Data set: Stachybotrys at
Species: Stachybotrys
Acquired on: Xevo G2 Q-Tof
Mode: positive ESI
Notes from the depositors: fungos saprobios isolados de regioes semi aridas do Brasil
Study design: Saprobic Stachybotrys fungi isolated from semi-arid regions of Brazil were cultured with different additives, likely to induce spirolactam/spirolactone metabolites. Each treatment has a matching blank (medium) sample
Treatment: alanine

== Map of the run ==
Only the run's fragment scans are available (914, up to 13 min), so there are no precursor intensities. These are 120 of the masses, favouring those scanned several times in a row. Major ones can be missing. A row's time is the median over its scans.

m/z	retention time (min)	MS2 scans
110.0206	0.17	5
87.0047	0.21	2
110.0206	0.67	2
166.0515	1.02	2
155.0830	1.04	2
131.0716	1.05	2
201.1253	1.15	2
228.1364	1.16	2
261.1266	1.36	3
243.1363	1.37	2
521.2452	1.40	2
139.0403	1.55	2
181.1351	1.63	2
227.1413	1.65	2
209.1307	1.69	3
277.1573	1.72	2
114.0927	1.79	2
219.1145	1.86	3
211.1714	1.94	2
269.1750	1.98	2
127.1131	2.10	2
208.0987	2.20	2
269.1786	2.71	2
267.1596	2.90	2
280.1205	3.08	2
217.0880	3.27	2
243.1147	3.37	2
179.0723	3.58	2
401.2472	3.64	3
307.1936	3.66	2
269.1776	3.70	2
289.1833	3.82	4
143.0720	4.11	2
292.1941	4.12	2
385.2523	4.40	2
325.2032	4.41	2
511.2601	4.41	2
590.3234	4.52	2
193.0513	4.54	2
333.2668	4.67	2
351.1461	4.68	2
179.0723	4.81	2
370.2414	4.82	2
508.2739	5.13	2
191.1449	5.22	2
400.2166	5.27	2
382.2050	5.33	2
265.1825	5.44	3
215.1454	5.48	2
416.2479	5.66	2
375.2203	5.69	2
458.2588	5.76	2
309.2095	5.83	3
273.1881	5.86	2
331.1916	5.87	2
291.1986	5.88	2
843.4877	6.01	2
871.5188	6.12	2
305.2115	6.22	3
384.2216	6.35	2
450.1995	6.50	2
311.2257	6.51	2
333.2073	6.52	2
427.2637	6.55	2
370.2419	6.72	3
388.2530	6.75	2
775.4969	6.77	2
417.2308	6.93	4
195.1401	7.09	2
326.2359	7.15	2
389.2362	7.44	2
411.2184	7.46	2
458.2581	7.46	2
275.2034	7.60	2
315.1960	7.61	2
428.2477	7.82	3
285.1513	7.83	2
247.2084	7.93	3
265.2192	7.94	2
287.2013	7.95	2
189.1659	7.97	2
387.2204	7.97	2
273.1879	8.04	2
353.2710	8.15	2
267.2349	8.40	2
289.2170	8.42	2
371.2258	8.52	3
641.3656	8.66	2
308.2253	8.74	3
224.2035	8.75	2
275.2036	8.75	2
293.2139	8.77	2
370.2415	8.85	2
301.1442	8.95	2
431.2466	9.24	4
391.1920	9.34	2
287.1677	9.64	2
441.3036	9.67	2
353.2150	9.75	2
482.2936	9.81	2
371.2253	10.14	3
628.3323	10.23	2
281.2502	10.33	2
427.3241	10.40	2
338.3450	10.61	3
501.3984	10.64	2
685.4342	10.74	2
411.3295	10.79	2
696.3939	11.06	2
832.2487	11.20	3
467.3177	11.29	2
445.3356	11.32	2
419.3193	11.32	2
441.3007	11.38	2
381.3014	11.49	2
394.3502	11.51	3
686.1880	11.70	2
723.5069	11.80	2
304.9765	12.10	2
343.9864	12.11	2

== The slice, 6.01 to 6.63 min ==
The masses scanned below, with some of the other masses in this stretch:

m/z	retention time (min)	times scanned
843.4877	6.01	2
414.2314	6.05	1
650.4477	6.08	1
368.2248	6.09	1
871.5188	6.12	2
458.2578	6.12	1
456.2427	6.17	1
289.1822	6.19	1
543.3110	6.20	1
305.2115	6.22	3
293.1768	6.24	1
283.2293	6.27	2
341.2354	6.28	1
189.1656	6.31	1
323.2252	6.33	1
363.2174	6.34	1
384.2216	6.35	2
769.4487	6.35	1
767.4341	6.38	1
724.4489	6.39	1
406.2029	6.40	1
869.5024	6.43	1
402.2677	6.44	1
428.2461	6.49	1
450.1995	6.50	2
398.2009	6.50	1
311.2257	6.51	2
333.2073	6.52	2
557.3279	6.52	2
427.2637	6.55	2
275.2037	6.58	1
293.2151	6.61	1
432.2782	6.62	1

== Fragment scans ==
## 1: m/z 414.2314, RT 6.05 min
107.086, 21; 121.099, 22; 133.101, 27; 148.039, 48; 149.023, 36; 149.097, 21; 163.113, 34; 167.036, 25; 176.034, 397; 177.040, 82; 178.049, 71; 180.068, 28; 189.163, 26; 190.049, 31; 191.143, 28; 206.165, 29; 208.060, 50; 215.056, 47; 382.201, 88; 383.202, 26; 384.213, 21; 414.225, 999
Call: Ion C24H32NO5+, likely [M+H]+ of C24H31NO5; structure open. Estimated probability 0.96.
Peak assignments: m/z 107.086 C8H11+ | m/z 133.101 C10H13+ | m/z 148.039 C8H6NO2+ | m/z 149.023 C8H5O3+ | m/z 149.097 C10H13O+ | m/z 176.034 C9H6NO3+ | m/z 178.049 C9H8NO3+ | m/z 189.163 C14H21+ | m/z 190.049 C10H8NO3+ | m/z 191.143 C13H19O+ | m/z 208.060 C10H10NO4+ | m/z 215.056 C12H9NO3+• | m/z 382.201 C23H28NO4+ | m/z 414.225 precursor

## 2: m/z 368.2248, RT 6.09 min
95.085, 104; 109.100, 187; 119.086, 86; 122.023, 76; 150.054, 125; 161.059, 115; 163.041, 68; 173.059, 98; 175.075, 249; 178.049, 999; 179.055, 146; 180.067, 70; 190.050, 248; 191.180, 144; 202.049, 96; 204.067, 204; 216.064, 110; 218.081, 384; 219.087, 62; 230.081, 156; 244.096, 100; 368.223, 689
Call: Ion formula C23H30NO3+; adduct and structure open. Estimated probability 0.93. Class: Isoindoles and derivatives.
Peak assignments: m/z 95.085 C7H11+ | m/z 109.100 C8H13+ | m/z 119.086 C9H11+ | m/z 122.023 C6H4NO2+ | m/z 150.054 C8H8NO2+ | m/z 161.059 C10H9O2+ | m/z 173.059 C11H9O2+ | m/z 175.075 C11H11O2+ | m/z 178.049 C9H8NO3+ | m/z 190.050 C10H8NO3+ | m/z 191.180 C14H23+ | m/z 202.049 C11H8NO3+ | m/z 216.064 C12H10NO3+ | m/z 218.081 C12H12NO3+ | m/z 230.081 C13H12NO3+ | m/z 244.096 C14H14NO3+ | m/z 368.223 precursor

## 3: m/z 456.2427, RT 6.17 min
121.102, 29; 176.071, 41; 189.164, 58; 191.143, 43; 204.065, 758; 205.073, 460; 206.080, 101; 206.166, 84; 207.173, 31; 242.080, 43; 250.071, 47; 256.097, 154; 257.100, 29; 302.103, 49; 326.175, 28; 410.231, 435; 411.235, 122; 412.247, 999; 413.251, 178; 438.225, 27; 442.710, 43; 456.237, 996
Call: Ion formula C26H34NO6+; adduct and structure open. Estimated probability 0.92.
Peak assignments: m/z 176.071 C10H10NO2+ | m/z 189.164 C14H21+ | m/z 191.143 C13H19O+ | m/z 204.065 C11H10NO3+ | m/z 205.073 C11H11NO3+• | m/z 206.080 C11H12NO3+ | m/z 242.080 C14H12NO3+ | m/z 250.071 C12H12NO5+ | m/z 256.097 C15H14NO3+ | m/z 302.103 C16H16NO5+ | m/z 410.231 C25H32NO4+ | m/z 412.247 C25H34NO4+ | m/z 456.237 precursor

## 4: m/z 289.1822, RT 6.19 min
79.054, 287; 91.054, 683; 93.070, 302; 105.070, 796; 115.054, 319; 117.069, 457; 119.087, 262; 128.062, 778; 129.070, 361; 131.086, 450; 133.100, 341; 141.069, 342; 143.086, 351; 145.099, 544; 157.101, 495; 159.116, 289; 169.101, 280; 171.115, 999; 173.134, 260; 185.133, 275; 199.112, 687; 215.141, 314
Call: Ion formula C18H25O3+; adduct and structure open. Estimated probability 1.00.
Peak assignments: m/z 79.054 C6H7+ | m/z 91.054 C7H7+ | m/z 93.070 C7H9+ | m/z 105.070 C8H9+ | m/z 115.054 C9H7+ | m/z 117.069 C9H9+ | m/z 128.062 C10H8+• | m/z 129.070 C10H9+ | m/z 131.086 C10H11+ | m/z 133.100 C10H13+ | m/z 141.069 C11H9+ | m/z 143.086 C11H11+ | m/z 157.101 C12H13+ | m/z 159.116 C12H15+ | m/z 169.101 C13H13+ | m/z 171.115 C13H15+ | m/z 185.133 C14H17+ | m/z 199.112 C14H15O+

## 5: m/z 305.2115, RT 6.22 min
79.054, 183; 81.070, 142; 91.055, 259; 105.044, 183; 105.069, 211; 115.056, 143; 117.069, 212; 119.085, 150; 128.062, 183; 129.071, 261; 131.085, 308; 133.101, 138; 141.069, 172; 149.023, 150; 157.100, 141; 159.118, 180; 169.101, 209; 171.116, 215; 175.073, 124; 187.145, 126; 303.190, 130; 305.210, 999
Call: Best ion formula, uncertain: C19H29O3+. A better scan would help confirm this. Estimated probability 0.72.
Peak assignments: m/z 79.054 C6H7+ | m/z 81.070 C6H9+ | m/z 91.055 C7H7+ | m/z 105.069 C8H9+ | m/z 117.069 C9H9+ | m/z 119.085 C9H11+ | m/z 128.062 C10H8+• | m/z 129.071 C10H9+ | m/z 131.085 C10H11+ | m/z 133.101 C10H13+ | m/z 141.069 C11H9+ | m/z 149.023 C8H5O3+ | m/z 157.100 C12H13+ | m/z 171.116 C13H15+ | m/z 305.210 precursor
Possible structures for C19H28O3 [M+H]+ (probability): 0.09 CC12C=CC(O)CC1=CC(O)C1C2CCC2(C)C(O)CCC12 | 0.07 CC12CCC(O)C=C1C(=O)CC1C2CCC2(C)C(O)CCC12 | 0.06 7a hydroxy dhea, CC12CCC3C(C(O)C=C4CC(O)CCC43C)C1CCC2=O | 0.78 other

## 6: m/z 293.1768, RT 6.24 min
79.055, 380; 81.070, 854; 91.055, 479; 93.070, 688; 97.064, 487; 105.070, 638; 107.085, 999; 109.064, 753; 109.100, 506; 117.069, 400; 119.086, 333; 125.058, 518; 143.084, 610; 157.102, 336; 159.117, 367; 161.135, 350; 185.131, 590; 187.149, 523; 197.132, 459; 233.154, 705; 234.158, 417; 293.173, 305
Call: Ion formula C17H25O4+; adduct and structure open. Estimated probability 1.00.
Peak assignments: m/z 79.055 C6H7+ | m/z 81.070 C6H9+ | m/z 91.055 C7H7+ | m/z 93.070 C7H9+ | m/z 97.064 C6H9O+ | m/z 105.070 C8H9+ | m/z 107.085 C8H11+ | m/z 109.064 C7H9O+ | m/z 109.100 C8H13+ | m/z 117.069 C9H9+ | m/z 119.086 C9H11+ | m/z 125.058 C7H9O2+ | m/z 143.084 C11H11+ | m/z 157.102 C12H13+ | m/z 159.117 C12H15+ | m/z 197.132 C15H17+ | m/z 233.154 C15H21O2+ | m/z 293.173 precursor
Possible structures for C17H24O4 [M+H]+ (probability): 0.12 Trichodermin, CC(=O)OC1CC2OC3C=C(C)CCC3(C)C1(C)C21CO1 | 0.10 isotrichodermin, CC(=O)OC1CC2(C)C3(C)CCC(C)=CC3OC1C21CO1 | 0.78 other

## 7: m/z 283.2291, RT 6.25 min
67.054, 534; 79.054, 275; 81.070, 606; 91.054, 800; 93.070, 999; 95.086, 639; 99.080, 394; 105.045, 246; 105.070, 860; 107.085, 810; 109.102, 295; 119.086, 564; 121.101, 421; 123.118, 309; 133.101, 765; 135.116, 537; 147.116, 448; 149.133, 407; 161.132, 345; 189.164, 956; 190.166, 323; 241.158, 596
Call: Ion formula C17H31O3+; adduct and structure open. Estimated probability 0.99.
Peak assignments: m/z 67.054 C5H7+ | m/z 79.054 C6H7+ | m/z 81.070 C6H9+ | m/z 91.054 C7H7+ | m/z 93.070 C7H9+ | m/z 95.086 C7H11+ | m/z 99.080 C6H11O+ | m/z 105.070 C8H9+ | m/z 107.085 C8H11+ | m/z 109.102 C8H13+ | m/z 119.086 C9H11+ | m/z 121.101 C9H13+ | m/z 123.118 C9H15+ | m/z 133.101 C10H13+ | m/z 135.116 C10H15+ | m/z 147.116 C11H15+ | m/z 149.133 C11H17+ | m/z 189.164 C14H21+

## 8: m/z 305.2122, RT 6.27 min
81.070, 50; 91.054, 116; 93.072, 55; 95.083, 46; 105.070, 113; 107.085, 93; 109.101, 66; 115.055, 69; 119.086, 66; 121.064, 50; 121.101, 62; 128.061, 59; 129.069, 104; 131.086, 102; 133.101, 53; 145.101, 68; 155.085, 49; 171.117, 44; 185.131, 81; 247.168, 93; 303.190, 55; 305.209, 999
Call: Ion formula C17H30NaO3+; adduct and structure open. Another ion of the same compound would help confirm this. Estimated probability 0.96.
Peak assignments: m/z 81.070 C6H9+ | m/z 91.054 C7H7+ | m/z 105.070 C8H9+ | m/z 107.085 C8H11+ | m/z 109.101 C8H13+ | m/z 115.055 C9H7+ | m/z 119.086 C9H11+ | m/z 121.064 C8H9O+ | m/z 121.101 C9H13+ | m/z 129.069 C10H9+ | m/z 131.086 C10H11+ | m/z 133.101 C10H13+ | m/z 145.101 C11H13+ | m/z 305.209 precursor

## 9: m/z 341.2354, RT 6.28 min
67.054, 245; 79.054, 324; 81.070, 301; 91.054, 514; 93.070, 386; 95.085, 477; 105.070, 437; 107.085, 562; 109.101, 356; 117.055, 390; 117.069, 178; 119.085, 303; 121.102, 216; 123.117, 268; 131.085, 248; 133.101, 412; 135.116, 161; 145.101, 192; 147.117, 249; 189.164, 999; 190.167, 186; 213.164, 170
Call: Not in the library, but it fragments like Oxandrolone (CC12COC(=O)CC1CCC1C2CCC2(C)C1CCC2(C)O) offset by +34.0055 = +H2O2. Formula C19H32O5, [M+H]+. The link is tentative.
Peak assignments: m/z 67.054 C5H7+ | m/z 79.054 C6H7+ | m/z 81.070 C6H9+ | m/z 91.054 C7H7+ | m/z 93.070 C7H9+ | m/z 95.085 C7H11+ | m/z 105.070 C8H9+ | m/z 107.085 C8H11+ | m/z 109.101 C8H13+ | m/z 117.069 C9H9+ | m/z 119.085 C9H11+ | m/z 121.102 C9H13+ | m/z 123.117 C9H15+ | m/z 131.085 C10H11+ | m/z 133.101 C10H13+ | m/z 135.116 C10H15+ | m/z 145.101 C11H13+ | m/z 147.117 C11H15+ | m/z 189.164 C14H21+ | m/z 213.164 C16H21+

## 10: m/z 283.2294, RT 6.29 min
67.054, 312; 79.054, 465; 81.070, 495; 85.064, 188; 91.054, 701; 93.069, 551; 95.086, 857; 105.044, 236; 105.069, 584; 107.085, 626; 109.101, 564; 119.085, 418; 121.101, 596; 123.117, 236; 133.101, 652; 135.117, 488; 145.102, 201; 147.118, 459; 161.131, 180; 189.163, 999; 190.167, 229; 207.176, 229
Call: Level 3: related to the [M+H-H2O]+ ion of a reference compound, C=CCCCCCCCCCC=CC(O)CC(O)CO, with +O (+15.9949 Da). Ion formula C17H31O3+. The formula is firmer than the structure.
Peak assignments: m/z 79.054 C6H7+ | m/z 81.070 C6H9+ | m/z 85.064 C5H9O+ | m/z 91.054 C7H7+ | m/z 93.069 C7H9+ | m/z 95.086 C7H11+ | m/z 105.069 C8H9+ | m/z 107.085 C8H11+ | m/z 109.101 C8H13+ | m/z 119.085 C9H11+ | m/z 121.101 C9H13+ | m/z 133.101 C10H13+ | m/z 135.117 C10H15+ | m/z 145.102 C11H13+ | m/z 147.118 C11H15+ | m/z 189.163 C14H21+

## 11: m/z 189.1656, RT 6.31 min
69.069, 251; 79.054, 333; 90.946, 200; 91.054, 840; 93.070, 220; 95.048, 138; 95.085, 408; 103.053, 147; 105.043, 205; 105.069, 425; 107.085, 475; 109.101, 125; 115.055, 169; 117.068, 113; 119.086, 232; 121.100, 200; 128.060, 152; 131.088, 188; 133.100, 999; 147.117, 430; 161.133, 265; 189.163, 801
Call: Ion formula C14H21+; adduct and structure open. Estimated probability 1.00.
Peak assignments: m/z 69.069 C5H9+ | m/z 79.054 C6H7+ | m/z 91.054 C7H7+ | m/z 93.070 C7H9+ | m/z 95.085 C7H11+ | m/z 103.053 C8H7+ | m/z 105.069 C8H9+ | m/z 107.085 C8H11+ | m/z 109.101 C8H13+ | m/z 119.086 C9H11+ | m/z 121.100 C9H13+ | m/z 133.100 C10H13+ | m/z 147.117 C11H15+ | m/z 161.133 C12H17+ | m/z 189.163 precursor

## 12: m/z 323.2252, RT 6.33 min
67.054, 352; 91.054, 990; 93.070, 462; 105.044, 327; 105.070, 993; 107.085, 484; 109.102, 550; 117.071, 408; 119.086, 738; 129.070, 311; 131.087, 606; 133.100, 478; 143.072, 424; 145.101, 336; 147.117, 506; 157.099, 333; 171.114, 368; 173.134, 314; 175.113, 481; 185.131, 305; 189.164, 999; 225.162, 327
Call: Ion formula C19H31O4+; adduct and structure open. Estimated probability 0.99.
Peak assignments: m/z 67.054 C5H7+ | m/z 91.054 C7H7+ | m/z 93.070 C7H9+ | m/z 105.070 C8H9+ | m/z 107.085 C8H11+ | m/z 109.102 C8H13+ | m/z 119.086 C9H11+ | m/z 129.070 C10H9+ | m/z 133.100 C10H13+ | m/z 145.101 C11H13+ | m/z 147.117 C11H15+ | m/z 189.164 C14H21+ | m/z 225.162 C17H21+

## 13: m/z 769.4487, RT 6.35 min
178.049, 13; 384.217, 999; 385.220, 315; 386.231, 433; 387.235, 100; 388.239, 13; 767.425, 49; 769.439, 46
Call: Best ion formula, uncertain: C46H61N2O8+. Estimated probability 0.63.
Peak assignments: m/z 384.217 C23H30NO4+ | m/z 386.231 C23H32NO4+ | m/z 769.439 precursor
Possible structures for C46H60N2O8 [M+H]+ (probability): 0.46 CCN(CC)CC(O)COc1ccc(C(c2ccc(OCC3CO3)cc2)C(c2ccc(OCC(O)CN(CC)CC)cc2)c2ccc(OCC3CO3)cc2)cc1 | 0.06 CCN(CC)CC(O)COc1ccc(C(c2ccc(OCC3CO3)cc2)C(c2ccc(OCC(O)CN(CC)CC)cc2)c2ccc(OC3CCO3)cc2)cc1 | 0.48 other

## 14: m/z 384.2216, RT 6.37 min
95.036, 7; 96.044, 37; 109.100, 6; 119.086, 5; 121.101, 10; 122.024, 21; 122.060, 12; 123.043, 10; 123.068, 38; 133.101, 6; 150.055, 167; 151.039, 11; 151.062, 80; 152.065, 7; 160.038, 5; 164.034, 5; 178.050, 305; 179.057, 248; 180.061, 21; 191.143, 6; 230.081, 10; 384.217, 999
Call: [M+H]+ of C23H29NO4; a weak lead is Chartarlactam E, CC1CCC2C(C)(C)C(=O)CCC2(C)C12Cc1c(O)cc3c(c1O2)CNC3=O or something close to it. Estimated probability 0.51. Class: Isoindoles and derivatives.
Peak assignments: m/z 96.044 C5H6NO+ | m/z 122.024 C6H4NO2+ | m/z 123.068 C7H9NO+• | m/z 150.055 C8H8NO2+ | m/z 151.062 C8H9NO2+• | m/z 178.050 C9H8NO3+ | m/z 179.057 C9H9NO3+• | m/z 384.217 precursor
Possible structures for C23H29NO4 [M+H]+ (probability): 0.14 Chartarlactam E, CC1CCC2C(C)(C)C(=O)CCC2(C)C12Cc1c(O)cc3c(c1O2)CNC3=O | 0.08 CC1CCC2C(C)(C)C(=O)CCC23Oc2c(cc(O)c4c2CNC4=O)CC13C | 0.06 CC1CCC2C(C)(C)C3OC3CC23Oc2c(c(O)cc4c2CNC4=O)CC13C | 0.72 other

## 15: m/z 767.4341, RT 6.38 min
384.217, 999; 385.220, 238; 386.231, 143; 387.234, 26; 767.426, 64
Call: Elutes with scan 14, and the two masses fit one molecule, C23H29NO4, as [M+H]+ there and [2M+H]+ here. That would make the ion C46H59N2O8+.
Peak assignments: m/z 384.217 C23H30NO4+ | m/z 386.231 C23H32NO4+ | m/z 767.426 precursor

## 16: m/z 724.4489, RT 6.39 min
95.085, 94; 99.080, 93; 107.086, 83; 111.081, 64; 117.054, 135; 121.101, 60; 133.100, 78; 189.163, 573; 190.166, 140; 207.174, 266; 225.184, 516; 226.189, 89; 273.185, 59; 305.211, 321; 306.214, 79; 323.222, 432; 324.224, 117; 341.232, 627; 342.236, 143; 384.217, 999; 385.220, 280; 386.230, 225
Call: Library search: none. Formula: undetermined. By mass alone: 133.100 C10H13+, 121.101 C9H13+, 117.054 C5H9O3+, 111.081 C7H11O+, 107.086 C8H11+, 95.085 C7H11+.

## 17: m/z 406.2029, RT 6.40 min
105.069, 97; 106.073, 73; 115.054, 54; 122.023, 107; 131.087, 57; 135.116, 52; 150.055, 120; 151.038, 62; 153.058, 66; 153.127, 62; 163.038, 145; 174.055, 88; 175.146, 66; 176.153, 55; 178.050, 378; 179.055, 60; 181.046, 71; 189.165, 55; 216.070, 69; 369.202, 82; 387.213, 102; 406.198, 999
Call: Elutes with scan 14, and the two masses fit one molecule, C23H29NO4, as [M+H]+ there and [M+Na]+ here. That would make the ion C23H29NNaO4+.
Peak assignments: m/z 105.069 C8H9+ | m/z 115.054 C9H7+ | m/z 122.023 C6H4NO2+ | m/z 135.116 C10H15+ | m/z 150.055 C8H8NO2+ | m/z 151.038 C8H7O3+ | m/z 153.058 C11H7N+• | m/z 153.127 C10H17O+ | m/z 163.038 C9H7O3+ | m/z 174.055 C10H8NO2+ | m/z 178.050 C9H8NO3+ | m/z 181.046 C7H10NaO4+ | m/z 406.198 precursor

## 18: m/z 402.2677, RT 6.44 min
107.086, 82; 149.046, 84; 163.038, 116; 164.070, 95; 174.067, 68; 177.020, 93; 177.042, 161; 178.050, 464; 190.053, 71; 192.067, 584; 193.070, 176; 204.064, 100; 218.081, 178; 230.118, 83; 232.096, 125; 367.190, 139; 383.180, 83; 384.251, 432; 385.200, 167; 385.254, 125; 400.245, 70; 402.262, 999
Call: Best ion formula, uncertain: C24H36NO4+. Estimated probability 0.84.
Peak assignments: m/z 107.086 C8H11+ | m/z 149.046 C8H7NO2+• | m/z 163.038 C9H7O3+ | m/z 164.070 C9H10NO2+ | m/z 174.067 C11H10O2+• | m/z 177.042 C9H7NO3+• | m/z 178.050 C9H8NO3+ | m/z 204.064 C11H10NO3+ | m/z 218.081 C12H12NO3+ | m/z 230.118 C14H16NO2+ | m/z 232.096 C13H14NO3+ | m/z 384.251 C24H34NO3+ | m/z 402.262 precursor
Possible structures for C24H35NO4 [M+H]+ (probability): 0.19 Aspochalasin D, CC1=CC2C=C(C)C(C)C3C(CC(C)C)N=C(O)C23C(=O)C=CC(O)C(O)CC1 | 0.81 other

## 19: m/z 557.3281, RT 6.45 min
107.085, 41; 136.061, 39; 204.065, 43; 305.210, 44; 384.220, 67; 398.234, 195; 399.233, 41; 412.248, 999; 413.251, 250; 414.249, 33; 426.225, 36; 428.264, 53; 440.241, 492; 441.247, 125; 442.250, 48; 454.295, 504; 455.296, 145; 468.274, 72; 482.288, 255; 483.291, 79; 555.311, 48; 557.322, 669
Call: Ion C31H45N2O7+, likely [M+H]+ of C31H44N2O7; structure open. Estimated probability 0.96. Class: Carboxylic acids and derivatives.
Peak assignments: m/z 107.085 C8H11+ | m/z 204.065 C11H10NO3+ | m/z 305.210 C19H29O3+ | m/z 398.234 C24H32NO4+ | m/z 399.233 C28H31O2+ | m/z 412.248 C25H34NO4+ | m/z 428.264 C22H38NO7+ | m/z 440.241 C26H34NO5+ | m/z 454.295 C28H40NO4+ | m/z 468.274 C28H38NO5+ | m/z 482.288 C29H40NO5+ | m/z 557.322 precursor

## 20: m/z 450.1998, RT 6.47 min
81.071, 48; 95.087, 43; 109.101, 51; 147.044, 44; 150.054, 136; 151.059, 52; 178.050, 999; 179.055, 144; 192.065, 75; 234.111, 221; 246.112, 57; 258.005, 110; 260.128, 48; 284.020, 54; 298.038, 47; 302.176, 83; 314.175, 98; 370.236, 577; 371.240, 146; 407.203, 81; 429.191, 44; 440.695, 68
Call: Ion C23H32NO6S+, likely [M+H]+ of C23H31NO6S; structure open. Estimated probability 0.98. Class: Prenol lipids.
Peak assignments: m/z 81.071 C6H9+ | m/z 109.101 C8H13+ | m/z 147.044 C9H7O2+ | m/z 150.054 C8H8NO2+ | m/z 178.050 C9H8NO3+ | m/z 192.065 C10H10NO3+ | m/z 234.111 C13H16NO3+ | m/z 246.112 C14H16NO3+ | m/z 258.005 C9H8NO6S+ | m/z 260.128 C15H18NO3+ | m/z 284.020 C11H10NO6S+ | m/z 298.038 C12H12NO6S+ | m/z 314.175 C19H24NO3+ | m/z 370.236 C23H32NO3+
Possible structures for C23H31NO6S [M+H]+ (probability): 0.11 Chartarutine C, CC(C)=CCCC(C)=CCCC(C)=CCc1c(O)cc2c(c1OS(=O)(=O)O)CNC2=O | 0.89 other

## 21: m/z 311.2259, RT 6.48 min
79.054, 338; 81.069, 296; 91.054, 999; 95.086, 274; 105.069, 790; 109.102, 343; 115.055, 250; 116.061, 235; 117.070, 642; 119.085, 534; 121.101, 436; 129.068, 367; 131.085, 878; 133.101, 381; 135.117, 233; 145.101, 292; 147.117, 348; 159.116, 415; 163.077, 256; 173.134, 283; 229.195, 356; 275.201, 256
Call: Best ion formula, uncertain: C19H27N4+. Estimated probability 0.63.
Peak assignments: m/z 79.054 C6H7+ | m/z 81.069 C6H9+ | m/z 91.054 C7H7+ | m/z 95.086 C7H11+ | m/z 105.069 C8H9+ | m/z 115.055 C9H7+ | m/z 116.061 C9H8+• | m/z 117.070 C9H9+ | m/z 119.085 C9H11+ | m/z 121.101 C9H13+ | m/z 131.085 C10H11+ | m/z 133.101 C10H13+ | m/z 135.117 C10H15+ | m/z 145.101 C11H13+ | m/z 147.117 C11H15+ | m/z 159.116 C12H15+ | m/z 229.195 C17H25+

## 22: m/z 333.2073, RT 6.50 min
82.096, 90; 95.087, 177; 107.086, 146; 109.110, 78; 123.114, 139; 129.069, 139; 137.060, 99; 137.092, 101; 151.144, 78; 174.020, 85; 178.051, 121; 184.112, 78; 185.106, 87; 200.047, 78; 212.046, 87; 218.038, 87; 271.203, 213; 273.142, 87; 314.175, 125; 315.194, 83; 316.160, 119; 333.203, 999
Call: Best ion formula, uncertain: C20H29O4+. A better scan would help confirm this.

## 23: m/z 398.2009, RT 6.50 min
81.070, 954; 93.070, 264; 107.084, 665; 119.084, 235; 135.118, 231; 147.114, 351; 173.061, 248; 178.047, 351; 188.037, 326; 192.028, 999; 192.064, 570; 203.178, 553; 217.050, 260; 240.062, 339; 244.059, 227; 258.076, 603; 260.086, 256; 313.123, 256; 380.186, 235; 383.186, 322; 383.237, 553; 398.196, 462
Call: Best ion formula, uncertain: C23H28NO5+. Estimated probability 0.58.
Peak assignments: m/z 81.070 C6H9+ | m/z 93.070 C7H9+ | m/z 119.084 C9H11+ | m/z 192.028 C9H6NO4+ | m/z 192.064 C10H10NO3+ | m/z 203.178 C15H23+ | m/z 217.050 C12H9O4+ | m/z 244.059 C13H10NO4+ | m/z 258.076 C14H12NO4+ | m/z 313.123 C22H17O2+ | m/z 380.186 C23H26NO4+ | m/z 398.196 precursor
Possible structures for C23H27NO5 [M+H]+ (probability): 0.20 CC1CCC2C(C)(C)C(=O)CCC23Oc2c(c(O)cc4c2C(=O)NC4=O)CC13C | 0.80 other

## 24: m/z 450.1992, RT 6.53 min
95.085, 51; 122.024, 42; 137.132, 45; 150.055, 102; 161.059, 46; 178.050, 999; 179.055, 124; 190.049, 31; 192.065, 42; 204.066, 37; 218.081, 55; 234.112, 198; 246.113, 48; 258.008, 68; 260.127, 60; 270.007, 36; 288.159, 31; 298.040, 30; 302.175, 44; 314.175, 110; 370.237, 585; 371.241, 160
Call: [M+H]+ of C23H31NO6S; a weak lead is Chartarutine C, CC(C)=CCCC(C)=CCCC(C)=CCc1c(O)cc2c(c1OS(=O)(=O)O)CNC2=O or something close to it. Estimated probability 0.50. Class: Prenol lipids.
Peak assignments: m/z 95.085 C7H11+ | m/z 122.024 C6H4NO2+ | m/z 137.132 C10H17+ | m/z 150.055 C8H8NO2+ | m/z 161.059 C10H9O2+ | m/z 178.050 C9H8NO3+ | m/z 192.065 C10H10NO3+ | m/z 218.081 C12H12NO3+ | m/z 234.112 C13H16NO3+ | m/z 246.113 C14H16NO3+ | m/z 258.008 C9H8NO6S+ | m/z 260.127 C15H18NO3+ | m/z 302.175 C18H24NO3+ | m/z 314.175 C19H24NO3+ | m/z 370.237 C23H32NO3+
Possible structures for C23H31NO6S [M+H]+ (probability): 0.11 Chartarutine C, CC(C)=CCCC(C)=CCCC(C)=CCc1c(O)cc2c(c1OS(=O)(=O)O)CNC2=O | 0.89 other

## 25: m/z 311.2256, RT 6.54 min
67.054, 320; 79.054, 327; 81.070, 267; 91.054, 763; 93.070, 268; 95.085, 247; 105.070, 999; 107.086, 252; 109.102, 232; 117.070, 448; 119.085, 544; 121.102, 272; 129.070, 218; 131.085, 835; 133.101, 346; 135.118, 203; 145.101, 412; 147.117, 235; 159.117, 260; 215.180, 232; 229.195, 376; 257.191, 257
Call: Best ion formula, uncertain: C19H27N4+. Estimated probability 0.63.
Peak assignments: m/z 67.054 C5H7+ | m/z 79.054 C6H7+ | m/z 81.070 C6H9+ | m/z 91.054 C7H7+ | m/z 93.070 C7H9+ | m/z 95.085 C7H11+ | m/z 105.070 C8H9+ | m/z 107.086 C8H11+ | m/z 109.102 C8H13+ | m/z 117.070 C9H9+ | m/z 119.085 C9H11+ | m/z 129.070 C10H9+ | m/z 131.085 C10H11+ | m/z 133.101 C10H13+ | m/z 145.101 C11H13+ | m/z 147.117 C11H15+ | m/z 159.117 C12H15+ | m/z 215.180 C16H23+ | m/z 229.195 C17H25+

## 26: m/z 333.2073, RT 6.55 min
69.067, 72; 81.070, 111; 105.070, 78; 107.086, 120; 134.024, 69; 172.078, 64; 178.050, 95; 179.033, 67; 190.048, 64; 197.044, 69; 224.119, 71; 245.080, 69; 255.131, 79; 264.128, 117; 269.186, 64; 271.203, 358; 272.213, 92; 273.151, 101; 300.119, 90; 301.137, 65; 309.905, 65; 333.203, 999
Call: Best ion formula, uncertain: C20H29O4+. A better scan would help confirm this.

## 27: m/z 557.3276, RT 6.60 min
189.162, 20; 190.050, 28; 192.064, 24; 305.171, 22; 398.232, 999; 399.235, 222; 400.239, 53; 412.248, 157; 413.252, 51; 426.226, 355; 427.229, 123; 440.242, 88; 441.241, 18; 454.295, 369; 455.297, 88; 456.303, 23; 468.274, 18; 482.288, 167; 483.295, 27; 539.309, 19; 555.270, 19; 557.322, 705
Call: Ion C31H45N2O7+, likely [M+H]+ of C31H44N2O7; structure open. Estimated probability 0.98. Class: Carboxylic acids and derivatives.
Peak assignments: m/z 398.232 C24H32NO4+ | m/z 412.248 C25H34NO4+ | m/z 426.226 C25H32NO5+ | m/z 440.242 C26H34NO5+ | m/z 454.295 C28H40NO4+ | m/z 482.288 C29H40NO5+ | m/z 557.322 precursor

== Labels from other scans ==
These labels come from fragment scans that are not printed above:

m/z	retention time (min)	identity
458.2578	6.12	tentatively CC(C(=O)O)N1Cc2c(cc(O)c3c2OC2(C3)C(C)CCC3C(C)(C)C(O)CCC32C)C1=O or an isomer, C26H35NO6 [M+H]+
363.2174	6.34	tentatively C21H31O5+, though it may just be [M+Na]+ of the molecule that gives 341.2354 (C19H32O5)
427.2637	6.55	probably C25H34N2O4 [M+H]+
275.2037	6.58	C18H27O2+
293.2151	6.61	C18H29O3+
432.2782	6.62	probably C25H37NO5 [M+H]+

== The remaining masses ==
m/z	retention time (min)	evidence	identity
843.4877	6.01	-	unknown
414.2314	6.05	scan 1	probably C24H31NO5 [M+H]+
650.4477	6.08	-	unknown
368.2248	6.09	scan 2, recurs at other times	C23H30NO3+ (perhaps background, or a peak's tail)
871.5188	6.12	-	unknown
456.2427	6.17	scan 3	C26H34NO6+
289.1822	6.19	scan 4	C18H25O3+
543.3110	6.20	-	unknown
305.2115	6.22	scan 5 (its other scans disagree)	tentatively C19H29O3+
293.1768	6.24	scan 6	C17H25O4+
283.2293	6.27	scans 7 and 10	C17H31O3+
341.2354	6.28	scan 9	probably C19H32O5 [M+H]+
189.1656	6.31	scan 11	C14H21+
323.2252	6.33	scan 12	C19H31O4+
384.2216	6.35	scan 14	tentatively Chartarlactam E or an isomer, C23H29NO4 [M+H]+
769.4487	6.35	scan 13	tentatively C46H61N2O8+
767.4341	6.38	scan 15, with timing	probably [2M+H]+ of the molecule that gives 384.2216 (tentatively Chartarlactam E or an isomer)
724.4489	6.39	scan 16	unknown
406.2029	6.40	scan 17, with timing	probably [M+Na]+ of the molecule that gives 384.2216 (tentatively Chartarlactam E or an isomer)
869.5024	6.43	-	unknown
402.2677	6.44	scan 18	tentatively C24H36NO4+
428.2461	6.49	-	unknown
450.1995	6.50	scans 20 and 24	tentatively Chartarutine C or an isomer, C23H31NO6S [M+H]+
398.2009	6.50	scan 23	tentatively C23H28NO5+
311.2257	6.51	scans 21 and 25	tentatively C19H27N4+
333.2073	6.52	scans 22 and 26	tentatively C20H29O4+
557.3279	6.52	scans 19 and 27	probably C31H44N2O7 [M+H]+

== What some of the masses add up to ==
- At 6.35 min, 3 masses probably come from one molecule, tentatively Chartarlactam E or an isomer (C23H29NO4): 384.2216 [M+H]+, 406.2029 [M+Na]+ and 767.4341 [2M+H]+.